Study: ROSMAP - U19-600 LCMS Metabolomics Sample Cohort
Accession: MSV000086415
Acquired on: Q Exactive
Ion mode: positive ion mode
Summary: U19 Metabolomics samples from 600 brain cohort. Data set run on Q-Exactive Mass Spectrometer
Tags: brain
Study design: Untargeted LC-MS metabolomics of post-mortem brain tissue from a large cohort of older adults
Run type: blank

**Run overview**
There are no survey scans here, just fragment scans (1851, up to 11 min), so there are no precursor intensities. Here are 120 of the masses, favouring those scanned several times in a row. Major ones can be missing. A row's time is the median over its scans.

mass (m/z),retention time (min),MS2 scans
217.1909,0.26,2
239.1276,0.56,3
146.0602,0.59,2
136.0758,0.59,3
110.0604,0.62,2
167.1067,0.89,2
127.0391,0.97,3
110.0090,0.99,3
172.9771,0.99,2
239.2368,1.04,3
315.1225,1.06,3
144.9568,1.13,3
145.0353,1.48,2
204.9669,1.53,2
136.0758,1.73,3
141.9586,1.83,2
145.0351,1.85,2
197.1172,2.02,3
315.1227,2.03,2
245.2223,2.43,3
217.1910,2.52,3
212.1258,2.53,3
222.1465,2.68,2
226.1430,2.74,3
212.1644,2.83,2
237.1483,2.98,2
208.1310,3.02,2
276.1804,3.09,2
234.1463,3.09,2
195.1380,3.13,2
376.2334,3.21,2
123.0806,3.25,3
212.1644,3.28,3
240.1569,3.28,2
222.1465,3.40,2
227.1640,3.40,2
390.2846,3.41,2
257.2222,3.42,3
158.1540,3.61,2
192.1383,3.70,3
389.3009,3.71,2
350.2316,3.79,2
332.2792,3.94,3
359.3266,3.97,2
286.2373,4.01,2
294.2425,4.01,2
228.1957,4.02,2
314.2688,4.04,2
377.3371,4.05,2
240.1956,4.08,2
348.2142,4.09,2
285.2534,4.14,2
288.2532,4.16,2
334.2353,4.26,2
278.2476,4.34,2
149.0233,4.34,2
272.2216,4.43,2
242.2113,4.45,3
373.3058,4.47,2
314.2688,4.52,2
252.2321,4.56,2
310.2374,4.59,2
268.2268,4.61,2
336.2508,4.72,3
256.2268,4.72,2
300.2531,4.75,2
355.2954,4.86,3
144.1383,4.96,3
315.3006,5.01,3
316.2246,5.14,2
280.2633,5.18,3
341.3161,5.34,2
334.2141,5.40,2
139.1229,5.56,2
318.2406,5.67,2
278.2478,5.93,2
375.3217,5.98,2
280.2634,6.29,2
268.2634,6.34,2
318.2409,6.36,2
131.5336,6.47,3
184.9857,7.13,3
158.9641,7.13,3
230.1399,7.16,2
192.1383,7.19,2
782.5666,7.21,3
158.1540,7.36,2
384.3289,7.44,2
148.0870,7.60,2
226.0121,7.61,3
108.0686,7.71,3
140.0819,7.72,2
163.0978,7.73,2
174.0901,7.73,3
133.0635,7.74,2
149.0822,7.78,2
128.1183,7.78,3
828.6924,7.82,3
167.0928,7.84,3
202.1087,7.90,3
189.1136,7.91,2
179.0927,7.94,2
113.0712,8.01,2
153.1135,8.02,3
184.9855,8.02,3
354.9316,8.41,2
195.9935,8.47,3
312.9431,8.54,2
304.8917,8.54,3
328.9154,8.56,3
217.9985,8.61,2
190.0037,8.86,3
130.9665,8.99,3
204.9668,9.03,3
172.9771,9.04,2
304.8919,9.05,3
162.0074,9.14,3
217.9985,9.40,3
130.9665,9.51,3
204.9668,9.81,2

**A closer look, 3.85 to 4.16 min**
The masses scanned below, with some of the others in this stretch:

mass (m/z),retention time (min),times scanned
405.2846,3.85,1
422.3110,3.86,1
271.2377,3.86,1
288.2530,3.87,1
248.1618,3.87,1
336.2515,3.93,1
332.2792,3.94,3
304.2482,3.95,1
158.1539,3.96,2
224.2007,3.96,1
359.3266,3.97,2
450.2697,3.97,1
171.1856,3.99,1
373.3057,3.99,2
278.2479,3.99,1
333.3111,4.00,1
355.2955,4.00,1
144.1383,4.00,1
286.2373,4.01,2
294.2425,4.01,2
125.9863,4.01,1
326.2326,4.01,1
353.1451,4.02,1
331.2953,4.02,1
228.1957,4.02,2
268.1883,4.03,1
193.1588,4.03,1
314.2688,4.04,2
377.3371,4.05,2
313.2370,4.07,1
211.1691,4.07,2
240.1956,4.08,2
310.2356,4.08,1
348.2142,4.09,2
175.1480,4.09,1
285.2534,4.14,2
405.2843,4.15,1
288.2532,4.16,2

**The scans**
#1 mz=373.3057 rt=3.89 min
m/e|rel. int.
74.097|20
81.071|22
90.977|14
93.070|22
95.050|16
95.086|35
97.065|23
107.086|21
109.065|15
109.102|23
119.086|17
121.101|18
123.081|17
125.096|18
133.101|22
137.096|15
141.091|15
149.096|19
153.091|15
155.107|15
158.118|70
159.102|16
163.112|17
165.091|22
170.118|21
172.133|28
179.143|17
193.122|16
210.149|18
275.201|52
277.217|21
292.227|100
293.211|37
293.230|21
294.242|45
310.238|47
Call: Low-mass fragments fit 170.118 C9H16NO2+, 163.112 C11H15O+, 159.102 C8H15O3+, 158.118 C8H16NO2+, 155.107 C9H15O2+, 149.096 C10H13O+, 141.091 C8H13O2+, 137.096 C9H13O+, 133.101 C10H13+, 125.096 C8H13O+, 123.081 C8H11O+, 119.086 C9H11+, 109.102 C8H13+, 109.065 C7H9O+, 107.086 C8H11+, 97.065 C6H9O+, 95.086 C7H11+, 95.050 C6H7O+, 93.070 C7H9+, 81.071 C6H9+, 74.097 C4H12N+.

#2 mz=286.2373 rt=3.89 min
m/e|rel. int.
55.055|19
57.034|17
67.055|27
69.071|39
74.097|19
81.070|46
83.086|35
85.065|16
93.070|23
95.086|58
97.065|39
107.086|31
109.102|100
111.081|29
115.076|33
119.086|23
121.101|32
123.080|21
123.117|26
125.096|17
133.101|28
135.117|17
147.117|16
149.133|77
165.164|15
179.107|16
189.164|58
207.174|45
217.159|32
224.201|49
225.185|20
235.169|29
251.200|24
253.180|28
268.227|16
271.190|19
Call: Composition C16H32NO3+; not identified further.
Annotated peaks: 268.227 C16H30NO2+ (loss of H2O); 251.200 C16H27O2+ (loss of H2O + NH3); 225.185 C14H25O2+ (loss of C2H7NO); 224.201 C14H26NO+ (loss of C2H6O2); 207.174 C14H23O+; 189.164 C14H21+; 165.164 C12H21+ (loss of C4H11NO3); 149.133 C11H17+; 147.117 C11H15+; 135.117 C10H15+; 133.101 C10H13+; 125.096 C8H13O+ (loss of C8H19NO2); 123.117 C9H15+ (loss of C7H17NO3); 123.080 C8H11O+; 119.086 C9H11+; 115.076 C6H11O2+ (loss of C10H21NO); 111.081 C7H11O+ (loss of C9H21NO2); 109.102 C8H13+ (loss of C8H19NO3); 107.086 C8H11+; 97.065 C6H9O+ (loss of C10H23NO2); 95.086 C7H11+ (loss of C9H21NO3); 93.070 C7H9+; 85.065 C5H9O+; 83.086 C6H11+; 81.070 C6H9+; 69.071 C5H9+; 67.055 C5H7+; 57.034 C3H5O+; 55.055 C4H7+

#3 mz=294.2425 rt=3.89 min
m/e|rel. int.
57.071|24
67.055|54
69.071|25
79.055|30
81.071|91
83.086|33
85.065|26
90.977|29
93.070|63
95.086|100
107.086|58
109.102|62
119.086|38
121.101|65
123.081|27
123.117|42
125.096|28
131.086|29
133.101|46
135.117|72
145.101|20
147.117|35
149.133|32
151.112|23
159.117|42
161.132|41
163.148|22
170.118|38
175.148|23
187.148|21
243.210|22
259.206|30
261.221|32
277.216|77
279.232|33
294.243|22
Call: Best ion formula, uncertain: C18H32NO2+.
Annotated peaks: 294.243 C18H32NO2+ precursor; 277.216 C18H29O2+ (loss of NH3); 259.206 C18H27O+ (loss of H2O + NH3); 175.148 C13H19+ (loss of C5H13NO2); 170.118 C9H16NO2+ (loss of C9H16); 163.148 C12H19+ (loss of C6H13NO2); 161.132 C12H17+ (loss of C6H15NO2); 159.117 C12H15+; 151.112 C10H15O+ (loss of C8H17NO); 149.133 C11H17+ (loss of C7H15NO2); 147.117 C11H15+ (loss of C7H17NO2); 145.101 C11H13+; 135.117 C10H15+ (loss of C8H17NO2); 133.101 C10H13+ (loss of C8H19NO2); 131.086 C10H11+; 125.096 C8H13O+ (loss of C10H19NO); 123.117 C9H15+ (loss of C9H17NO2); 123.081 C8H11O+ (loss of C10H21NO); 119.086 C9H11+ (loss of C9H21NO2); 109.102 C8H13+ (loss of C10H19NO2); 107.086 C8H11+ (loss of C10H21NO2); 95.086 C7H11+ (loss of C11H21NO2); 93.070 C7H9+; 85.065 C5H9O+; 83.086 C6H11+; 81.071 C6H9+; 79.055 C6H7+; 69.071 C5H9+; 67.055 C5H7+; 57.071 C4H9+

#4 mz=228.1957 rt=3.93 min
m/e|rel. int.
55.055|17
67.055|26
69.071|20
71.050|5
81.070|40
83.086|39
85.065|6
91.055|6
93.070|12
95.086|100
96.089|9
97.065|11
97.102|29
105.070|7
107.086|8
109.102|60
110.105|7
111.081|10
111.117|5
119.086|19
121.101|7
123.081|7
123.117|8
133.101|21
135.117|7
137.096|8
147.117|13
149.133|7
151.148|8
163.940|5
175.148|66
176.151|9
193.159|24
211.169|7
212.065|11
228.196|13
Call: Composition C13H26NO2+; not identified further. Likely class: Fatty Acyls.
Annotated peaks: 228.196 C13H26NO2+ precursor; 211.169 C13H23O2+ (loss of NH3); 193.159 C13H21O+ (loss of H2O + NH3); 175.148 C13H19+ (loss of 2 H2O + NH3); 151.148 C11H19+ (loss of C2H7NO2); 149.133 C11H17+; 147.117 C11H15+; 135.117 C10H15+; 133.101 C10H13+; 123.117 C9H15+ (loss of C4H11NO2); 123.081 C8H11O+; 119.086 C9H11+; 111.117 C8H15+ (loss of C5H11NO2); 111.081 C7H11O+ (loss of C6H15NO); 109.102 C8H13+ (loss of C5H13NO2); 107.086 C8H11+; 105.070 C8H9+; 97.102 C7H13+ (loss of C6H13NO2); 97.065 C6H9O+ (loss of C7H17NO); 95.086 C7H11+ (loss of C6H15NO2); 93.070 C7H9+; 91.055 C7H7+; 85.065 C5H9O+ (loss of C8H17NO); 83.086 C6H11+ (loss of C7H15NO2); 81.070 C6H9+ (loss of C7H17NO2); 71.050 C4H7O+ (loss of C9H19NO); 69.071 C5H9+ (loss of C8H17NO2); 67.055 C5H7+ (loss of C8H19NO2); 55.055 C4H7+ (loss of C9H19NO2)

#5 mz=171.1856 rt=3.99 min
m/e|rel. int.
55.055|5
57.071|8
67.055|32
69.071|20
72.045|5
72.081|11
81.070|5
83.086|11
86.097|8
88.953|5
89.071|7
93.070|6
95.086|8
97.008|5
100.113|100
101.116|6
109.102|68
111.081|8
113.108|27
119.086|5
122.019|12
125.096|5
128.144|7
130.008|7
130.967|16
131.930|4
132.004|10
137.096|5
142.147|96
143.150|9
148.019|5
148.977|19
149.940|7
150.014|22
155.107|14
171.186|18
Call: Likely formula C10H22N2 ([M+H]+, ion C10H23N2+).
Annotated peaks: 171.186 C10H23N2+ precursor; 128.144 C8H18N+ (loss of C2H5N); 113.108 C6H13N2+ (loss of C4H10); 100.113 C6H14N+ (loss of C4H9N); 93.070 C7H9+; 86.097 C5H12N+ (loss of C5H11N); 83.086 C6H11+ (loss of C4H12N2); 81.070 C6H9+; 72.081 C4H10N+ (loss of C6H13N); 69.071 C5H9+ (loss of C5H14N2); 67.055 C5H7+; 57.071 C4H9+ (loss of C6H14N2); 55.055 C4H7+ (loss of C6H16N2)

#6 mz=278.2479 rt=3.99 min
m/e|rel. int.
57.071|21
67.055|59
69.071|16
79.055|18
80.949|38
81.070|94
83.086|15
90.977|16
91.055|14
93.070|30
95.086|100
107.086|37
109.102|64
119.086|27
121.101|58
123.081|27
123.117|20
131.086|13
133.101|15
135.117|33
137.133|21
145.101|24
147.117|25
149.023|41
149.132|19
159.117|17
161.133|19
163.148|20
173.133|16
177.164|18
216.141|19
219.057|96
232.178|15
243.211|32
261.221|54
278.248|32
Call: Composition C18H32NO+; not identified further.
Annotated peaks: 278.248 C18H32NO+ precursor; 261.221 C18H29O+ (loss of NH3); 243.211 C18H27+ (loss of H2O + NH3); 177.164 C13H21+ (loss of C5H11NO); 163.148 C12H19+ (loss of C6H13NO); 161.133 C12H17+ (loss of C6H15NO); 149.132 C11H17+ (loss of C7H15NO); 147.117 C11H15+ (loss of C7H17NO); 145.101 C11H13+; 137.133 C10H17+ (loss of C8H15NO); 135.117 C10H15+ (loss of C8H17NO); 133.101 C10H13+ (loss of C8H19NO); 131.086 C10H11+; 123.117 C9H15+ (loss of C9H17NO); 123.081 C8H11O+ (loss of C10H21N); 119.086 C9H11+ (loss of C9H21NO); 109.102 C8H13+ (loss of C10H19NO); 107.086 C8H11+ (loss of C10H21NO); 95.086 C7H11+ (loss of C11H21NO); 93.070 C7H9+ (loss of C11H23NO); 91.055 C7H7+ (loss of C11H25NO); 83.086 C6H11+ (loss of C12H21NO); 81.070 C6H9+ (loss of C12H23NO); 79.055 C6H7+ (loss of C12H25NO); 69.071 C5H9+; 67.055 C5H7+; 57.071 C4H9+

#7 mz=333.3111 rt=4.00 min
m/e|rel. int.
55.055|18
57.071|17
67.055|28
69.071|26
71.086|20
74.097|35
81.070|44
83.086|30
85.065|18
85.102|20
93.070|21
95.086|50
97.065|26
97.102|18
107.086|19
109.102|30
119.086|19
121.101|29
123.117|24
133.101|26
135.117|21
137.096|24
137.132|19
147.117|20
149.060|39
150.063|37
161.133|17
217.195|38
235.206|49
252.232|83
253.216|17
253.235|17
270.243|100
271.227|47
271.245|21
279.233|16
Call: Low-mass fragments fit 133.101 C10H13+, 123.117 C9H15+, 119.086 C9H11+, 109.102 C8H13+, 107.086 C8H11+, 97.102 C7H13+, 97.065 C6H9O+, 95.086 C7H11+, 93.070 C7H9+, 85.102 C6H13+, 85.065 C5H9O+, 83.086 C6H11+, 81.070 C6H9+, 74.097 C4H12N+, 71.086 C5H11+, 67.055 C5H7+.

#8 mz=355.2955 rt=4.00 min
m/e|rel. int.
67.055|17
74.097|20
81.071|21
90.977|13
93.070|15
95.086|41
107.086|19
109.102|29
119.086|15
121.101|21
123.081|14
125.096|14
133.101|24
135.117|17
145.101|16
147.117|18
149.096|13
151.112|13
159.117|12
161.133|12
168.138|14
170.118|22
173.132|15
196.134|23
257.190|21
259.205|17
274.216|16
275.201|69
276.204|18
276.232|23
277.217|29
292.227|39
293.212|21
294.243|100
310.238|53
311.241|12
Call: Best ion formula, uncertain: C20H39N2O3+.
Annotated peaks: 310.238 C18H32NO3+ (loss of C2H7N); 294.243 C18H32NO2+ (loss of C2H7NO); 277.217 C18H29O2+; 276.232 C18H30NO+; 259.205 C18H27O+; 196.134 C11H18NO2+ (loss of C9H21NO); 173.132 C13H17+; 170.118 C9H16NO2+ (loss of C11H23NO); 168.138 C10H18NO+ (loss of C10H21NO2); 161.133 C12H17+; 159.117 C12H15+; 151.112 C10H15O+; 149.096 C10H13O+; 147.117 C11H15+; 145.101 C11H13+; 135.117 C10H15+; 133.101 C10H13+; 125.096 C8H13O+; 123.081 C8H11O+; 119.086 C9H11+; 109.102 C8H13+; 107.086 C8H11+; 95.086 C7H11+; 93.070 C7H9+; 81.071 C6H9+; 74.097 C4H12N+; 67.055 C5H7+

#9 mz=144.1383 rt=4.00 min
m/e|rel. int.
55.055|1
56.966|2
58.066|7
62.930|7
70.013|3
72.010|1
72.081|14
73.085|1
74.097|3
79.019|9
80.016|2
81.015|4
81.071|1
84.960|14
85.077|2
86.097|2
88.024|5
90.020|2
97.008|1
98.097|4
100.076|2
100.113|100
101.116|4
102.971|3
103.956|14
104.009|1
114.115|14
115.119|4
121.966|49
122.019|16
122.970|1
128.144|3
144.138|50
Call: Likely formula C8H17NO ([M+H]+, ion C8H18NO+).
Annotated peaks: 144.138 C8H18NO+ precursor; 100.113 C6H14N+ (loss of C2H4O); 72.081 C4H10N+ (loss of C4H8O); 58.066 C3H8N+ (loss of C5H10O)

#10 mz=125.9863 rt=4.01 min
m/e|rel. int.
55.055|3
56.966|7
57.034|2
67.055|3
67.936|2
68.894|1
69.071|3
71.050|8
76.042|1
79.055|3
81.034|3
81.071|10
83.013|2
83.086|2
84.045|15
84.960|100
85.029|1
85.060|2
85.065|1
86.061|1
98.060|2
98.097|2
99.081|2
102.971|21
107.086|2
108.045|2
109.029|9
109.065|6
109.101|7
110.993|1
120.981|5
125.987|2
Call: Likely calcium adduct ion: CaC3H4NO2+.

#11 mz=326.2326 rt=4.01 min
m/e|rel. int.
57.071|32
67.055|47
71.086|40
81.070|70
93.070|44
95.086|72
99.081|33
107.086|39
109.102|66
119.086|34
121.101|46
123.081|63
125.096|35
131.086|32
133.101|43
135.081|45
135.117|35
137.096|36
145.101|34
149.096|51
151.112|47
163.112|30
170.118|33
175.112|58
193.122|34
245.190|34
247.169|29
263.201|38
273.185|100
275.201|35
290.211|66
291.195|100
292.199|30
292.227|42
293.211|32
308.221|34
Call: Composition C18H32NO4+; not identified further.
Annotated peaks: 291.195 C18H27O3+ (loss of H2O + NH3); 290.211 C18H28NO2+ (loss of 2 H2O); 273.185 C18H25O2+ (loss of 2 H2O + NH3); 263.201 C17H27O2+ (loss of CH5NO2); 247.169 C16H23O2+; 245.190 C17H25O+; 193.122 C12H17O2+ (loss of C6H15NO2); 175.112 C12H15O+; 170.118 C9H16NO2+ (loss of C9H16O2); 163.112 C11H15O+ (loss of C7H17NO3); 151.112 C10H15O+ (loss of C8H17NO3); 149.096 C10H13O+ (loss of C8H19NO3); 145.101 C11H13+; 137.096 C9H13O+ (loss of C9H19NO3); 135.117 C10H15+ (loss of C8H17NO4); 135.081 C9H11O+ (loss of C9H21NO3); 133.101 C10H13+ (loss of C8H19NO4); 131.086 C10H11+; 125.096 C8H13O+; 123.081 C8H11O+; 119.086 C9H11+; 109.102 C8H13+; 107.086 C8H11+; 99.081 C6H11O+; 95.086 C7H11+; 93.070 C7H9+; 81.070 C6H9+; 71.086 C5H11+; 67.055 C5H7+; 57.071 C4H9+

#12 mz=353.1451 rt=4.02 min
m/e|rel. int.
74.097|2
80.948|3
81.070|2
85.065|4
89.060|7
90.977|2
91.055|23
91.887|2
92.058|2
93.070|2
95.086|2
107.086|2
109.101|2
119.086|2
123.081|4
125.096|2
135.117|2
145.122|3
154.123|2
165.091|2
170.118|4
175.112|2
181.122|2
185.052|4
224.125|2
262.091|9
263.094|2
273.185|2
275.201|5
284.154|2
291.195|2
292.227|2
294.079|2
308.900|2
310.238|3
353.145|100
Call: Best ion formula, uncertain: C25H22P+.

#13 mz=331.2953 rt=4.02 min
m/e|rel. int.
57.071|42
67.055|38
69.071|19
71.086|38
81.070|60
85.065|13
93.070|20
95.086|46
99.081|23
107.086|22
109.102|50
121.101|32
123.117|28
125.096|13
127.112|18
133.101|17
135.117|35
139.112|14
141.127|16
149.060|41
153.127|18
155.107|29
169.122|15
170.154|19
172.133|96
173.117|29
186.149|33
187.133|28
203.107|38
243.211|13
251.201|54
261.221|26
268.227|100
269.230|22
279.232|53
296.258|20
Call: Best ion formula, uncertain: C18H39N2O3+. Another ion of the same compound would help confirm this.
Annotated peaks: 296.258 C18H34NO2+ (loss of H2O + NH3); 268.227 C16H30NO2+; 187.133 C10H19O3+ (loss of C8H20N2); 186.149 C10H20NO2+ (loss of C8H19NO); 173.117 C9H17O3+ (loss of C9H22N2); 172.133 C9H18NO2+ (loss of C9H21NO); 170.154 C10H20NO+ (loss of C8H19NO2); 169.122 C10H17O2+; 155.107 C9H15O2+; 153.127 C10H17O+; 141.127 C9H17O+ (loss of C9H22N2O2); 139.112 C9H15O+; 135.117 C10H15+; 133.101 C10H13+; 127.112 C8H15O+; 125.096 C8H13O+; 123.117 C9H15+; 109.102 C8H13+; 107.086 C8H11+; 99.081 C6H11O+; 95.086 C7H11+; 93.070 C7H9+; 85.065 C5H9O+; 81.070 C6H9+; 71.086 C5H11+; 69.071 C5H9+; 67.055 C5H7+; 57.071 C4H9+

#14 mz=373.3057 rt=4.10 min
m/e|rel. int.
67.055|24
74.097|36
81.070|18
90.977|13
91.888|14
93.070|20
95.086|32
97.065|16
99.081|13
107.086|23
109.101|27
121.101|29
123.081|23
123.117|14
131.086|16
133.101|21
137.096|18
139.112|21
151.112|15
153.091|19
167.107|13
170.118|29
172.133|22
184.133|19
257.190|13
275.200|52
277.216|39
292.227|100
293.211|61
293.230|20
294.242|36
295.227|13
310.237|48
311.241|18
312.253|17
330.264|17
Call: Best ion formula, uncertain: C20H41N2O4+. Another ion of the same compound would help confirm this.
Annotated peaks: 330.264 C18H36NO4+ (loss of C2H5N); 295.227 C18H31O3+; 277.216 C18H29O2+; 184.133 C10H18NO2+ (loss of C10H23NO2); 172.133 C9H18NO2+; 170.118 C9H16NO2+; 167.107 C10H15O2+; 153.091 C9H13O2+; 151.112 C10H15O+; 139.112 C9H15O+; 137.096 C9H13O+; 133.101 C10H13+; 131.086 C10H11+; 123.117 C9H15+; 123.081 C8H11O+; 109.101 C8H13+; 107.086 C8H11+; 99.081 C6H11O+; 97.065 C6H9O+; 95.086 C7H11+; 93.070 C7H9+; 81.070 C6H9+; 74.097 C4H12N+; 67.055 C5H7+

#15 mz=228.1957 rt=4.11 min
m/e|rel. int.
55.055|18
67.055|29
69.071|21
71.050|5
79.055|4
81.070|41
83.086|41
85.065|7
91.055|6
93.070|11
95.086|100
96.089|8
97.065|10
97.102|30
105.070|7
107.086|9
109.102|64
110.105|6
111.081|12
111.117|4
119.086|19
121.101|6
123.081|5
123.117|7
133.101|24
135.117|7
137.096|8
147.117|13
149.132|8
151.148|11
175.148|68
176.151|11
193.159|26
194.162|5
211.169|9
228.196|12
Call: Composition C13H26NO2+; not identified further. Likely class: Fatty Acyls.
Annotated peaks: 228.196 C13H26NO2+ precursor; 211.169 C13H23O2+ (loss of NH3); 193.159 C13H21O+ (loss of H2O + NH3); 175.148 C13H19+ (loss of 2 H2O + NH3); 151.148 C11H19+ (loss of C2H7NO2); 149.132 C11H17+; 147.117 C11H15+; 135.117 C10H15+; 133.101 C10H13+; 123.117 C9H15+ (loss of C4H11NO2); 123.081 C8H11O+; 119.086 C9H11+; 111.117 C8H15+ (loss of C5H11NO2); 111.081 C7H11O+ (loss of C6H15NO); 109.102 C8H13+ (loss of C5H13NO2); 107.086 C8H11+; 105.070 C8H9+; 97.102 C7H13+ (loss of C6H13NO2); 97.065 C6H9O+ (loss of C7H17NO); 95.086 C7H11+ (loss of C6H15NO2); 93.070 C7H9+; 91.055 C7H7+; 85.065 C5H9O+ (loss of C8H17NO); 83.086 C6H11+ (loss of C7H15NO2); 81.070 C6H9+ (loss of C7H17NO2); 79.055 C6H7+; 71.050 C4H7O+ (loss of C9H19NO); 69.071 C5H9+ (loss of C8H17NO2); 67.055 C5H7+ (loss of C8H19NO2); 55.055 C4H7+ (loss of C9H19NO2)

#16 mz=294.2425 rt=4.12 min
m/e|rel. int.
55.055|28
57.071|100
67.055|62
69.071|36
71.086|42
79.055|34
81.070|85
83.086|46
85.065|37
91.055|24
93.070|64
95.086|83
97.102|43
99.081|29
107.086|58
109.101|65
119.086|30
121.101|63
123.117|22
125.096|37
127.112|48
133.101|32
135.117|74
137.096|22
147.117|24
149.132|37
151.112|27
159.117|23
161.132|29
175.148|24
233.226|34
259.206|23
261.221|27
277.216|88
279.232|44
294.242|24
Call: Best ion formula, uncertain: C18H32NO2+.
Annotated peaks: 294.242 C18H32NO2+ precursor; 277.216 C18H29O2+ (loss of NH3); 259.206 C18H27O+ (loss of H2O + NH3); 233.226 C17H29+ (loss of CH3NO2); 175.148 C13H19+ (loss of C5H13NO2); 161.132 C12H17+ (loss of C6H15NO2); 159.117 C12H15+; 151.112 C10H15O+ (loss of C8H17NO); 149.132 C11H17+ (loss of C7H15NO2); 147.117 C11H15+ (loss of C7H17NO2); 137.096 C9H13O+ (loss of C9H19NO); 135.117 C10H15+ (loss of C8H17NO2); 133.101 C10H13+ (loss of C8H19NO2); 127.112 C8H15O+ (loss of C10H17NO); 125.096 C8H13O+ (loss of C10H19NO); 123.117 C9H15+ (loss of C9H17NO2); 119.086 C9H11+ (loss of C9H21NO2); 109.101 C8H13+ (loss of C10H19NO2); 107.086 C8H11+ (loss of C10H21NO2); 99.081 C6H11O+ (loss of C12H21NO); 97.102 C7H13+ (loss of C11H19NO2); 95.086 C7H11+ (loss of C11H21NO2); 93.070 C7H9+; 91.055 C7H7+; 85.065 C5H9O+; 83.086 C6H11+; 81.070 C6H9+; 79.055 C6H7+; 71.086 C5H11+; 69.071 C5H9+; 67.055 C5H7+; 57.071 C4H9+; 55.055 C4H7+

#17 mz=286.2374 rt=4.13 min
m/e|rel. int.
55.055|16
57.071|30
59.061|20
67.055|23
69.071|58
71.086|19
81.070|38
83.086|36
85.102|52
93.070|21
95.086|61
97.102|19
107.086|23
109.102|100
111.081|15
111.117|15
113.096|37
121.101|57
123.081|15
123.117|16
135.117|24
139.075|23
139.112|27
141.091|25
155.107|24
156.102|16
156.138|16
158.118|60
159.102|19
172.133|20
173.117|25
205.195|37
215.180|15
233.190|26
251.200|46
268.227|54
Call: Composition C16H32NO3+; not identified further.
Annotated peaks: 268.227 C16H30NO2+ (loss of H2O); 251.200 C16H27O2+ (loss of H2O + NH3); 233.190 C16H25O+ (loss of 2 H2O + NH3); 215.180 C16H23+; 205.195 C15H25+; 173.117 C9H17O3+ (loss of C7H15N); 172.133 C9H18NO2+ (loss of C7H14O); 159.102 C8H15O3+ (loss of C8H17N); 158.118 C8H16NO2+ (loss of C8H16O); 156.138 C9H18NO+ (loss of C7H14O2); 156.102 C8H14NO2+ (loss of C8H18O); 155.107 C9H15O2+ (loss of C7H17NO); 141.091 C8H13O2+ (loss of C8H19NO); 139.112 C9H15O+ (loss of C7H17NO2); 139.075 C8H11O2+; 135.117 C10H15+; 123.117 C9H15+ (loss of C7H17NO3); 123.081 C8H11O+; 113.096 C7H13O+ (loss of C9H19NO2); 111.117 C8H15+ (loss of C8H17NO3); 111.081 C7H11O+ (loss of C9H21NO2); 109.102 C8H13+ (loss of C8H19NO3); 107.086 C8H11+; 97.102 C7H13+ (loss of C9H19NO3); 95.086 C7H11+ (loss of C9H21NO3); 93.070 C7H9+; 85.102 C6H13+; 83.086 C6H11+; 81.070 C6H9+; 71.086 C5H11+; 69.071 C5H9+; 67.055 C5H7+; 57.071 C4H9+; 55.055 C4H7+

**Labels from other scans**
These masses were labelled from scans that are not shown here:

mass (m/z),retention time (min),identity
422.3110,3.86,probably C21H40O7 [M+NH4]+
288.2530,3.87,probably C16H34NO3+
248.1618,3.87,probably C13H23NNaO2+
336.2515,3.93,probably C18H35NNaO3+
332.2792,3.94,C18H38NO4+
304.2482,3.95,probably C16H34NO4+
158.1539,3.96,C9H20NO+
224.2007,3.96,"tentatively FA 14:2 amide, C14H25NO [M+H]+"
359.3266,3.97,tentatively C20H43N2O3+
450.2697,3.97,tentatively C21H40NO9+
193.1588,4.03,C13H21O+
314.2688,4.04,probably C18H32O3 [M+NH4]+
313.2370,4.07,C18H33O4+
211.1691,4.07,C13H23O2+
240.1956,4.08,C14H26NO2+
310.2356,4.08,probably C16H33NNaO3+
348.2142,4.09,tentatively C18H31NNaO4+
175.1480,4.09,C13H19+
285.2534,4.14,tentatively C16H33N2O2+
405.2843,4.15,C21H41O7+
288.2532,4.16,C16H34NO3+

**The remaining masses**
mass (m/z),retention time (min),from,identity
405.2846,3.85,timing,probably [M+H]+ of the molecule that gives 422.3110 (C21H40O7)
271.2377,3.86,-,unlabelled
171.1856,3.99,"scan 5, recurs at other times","probably C10H22N2 [M+H]+ (perhaps background, or a peak's tail)"
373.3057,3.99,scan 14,tentatively C20H41N2O4+
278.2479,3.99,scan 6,C18H32NO+
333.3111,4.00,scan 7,unlabelled
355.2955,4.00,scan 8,tentatively C20H39N2O3+
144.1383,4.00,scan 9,probably C8H17NO [M+H]+
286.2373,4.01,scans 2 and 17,C16H32NO3+
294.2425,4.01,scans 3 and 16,tentatively C18H32NO2+
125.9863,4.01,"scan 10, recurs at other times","probably a calcium adduct ion (perhaps background, or a peak's tail)"
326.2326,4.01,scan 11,C18H32NO4+
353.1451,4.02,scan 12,tentatively C25H22P+
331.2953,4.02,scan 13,tentatively C18H39N2O3+
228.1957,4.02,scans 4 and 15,C13H26NO2+
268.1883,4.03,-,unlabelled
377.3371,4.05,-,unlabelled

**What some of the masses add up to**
- At 3.86 min, 2 masses probably come from one molecule, C21H40O7: 422.3110 [M+NH4]+ and 405.2846 [M+H]+.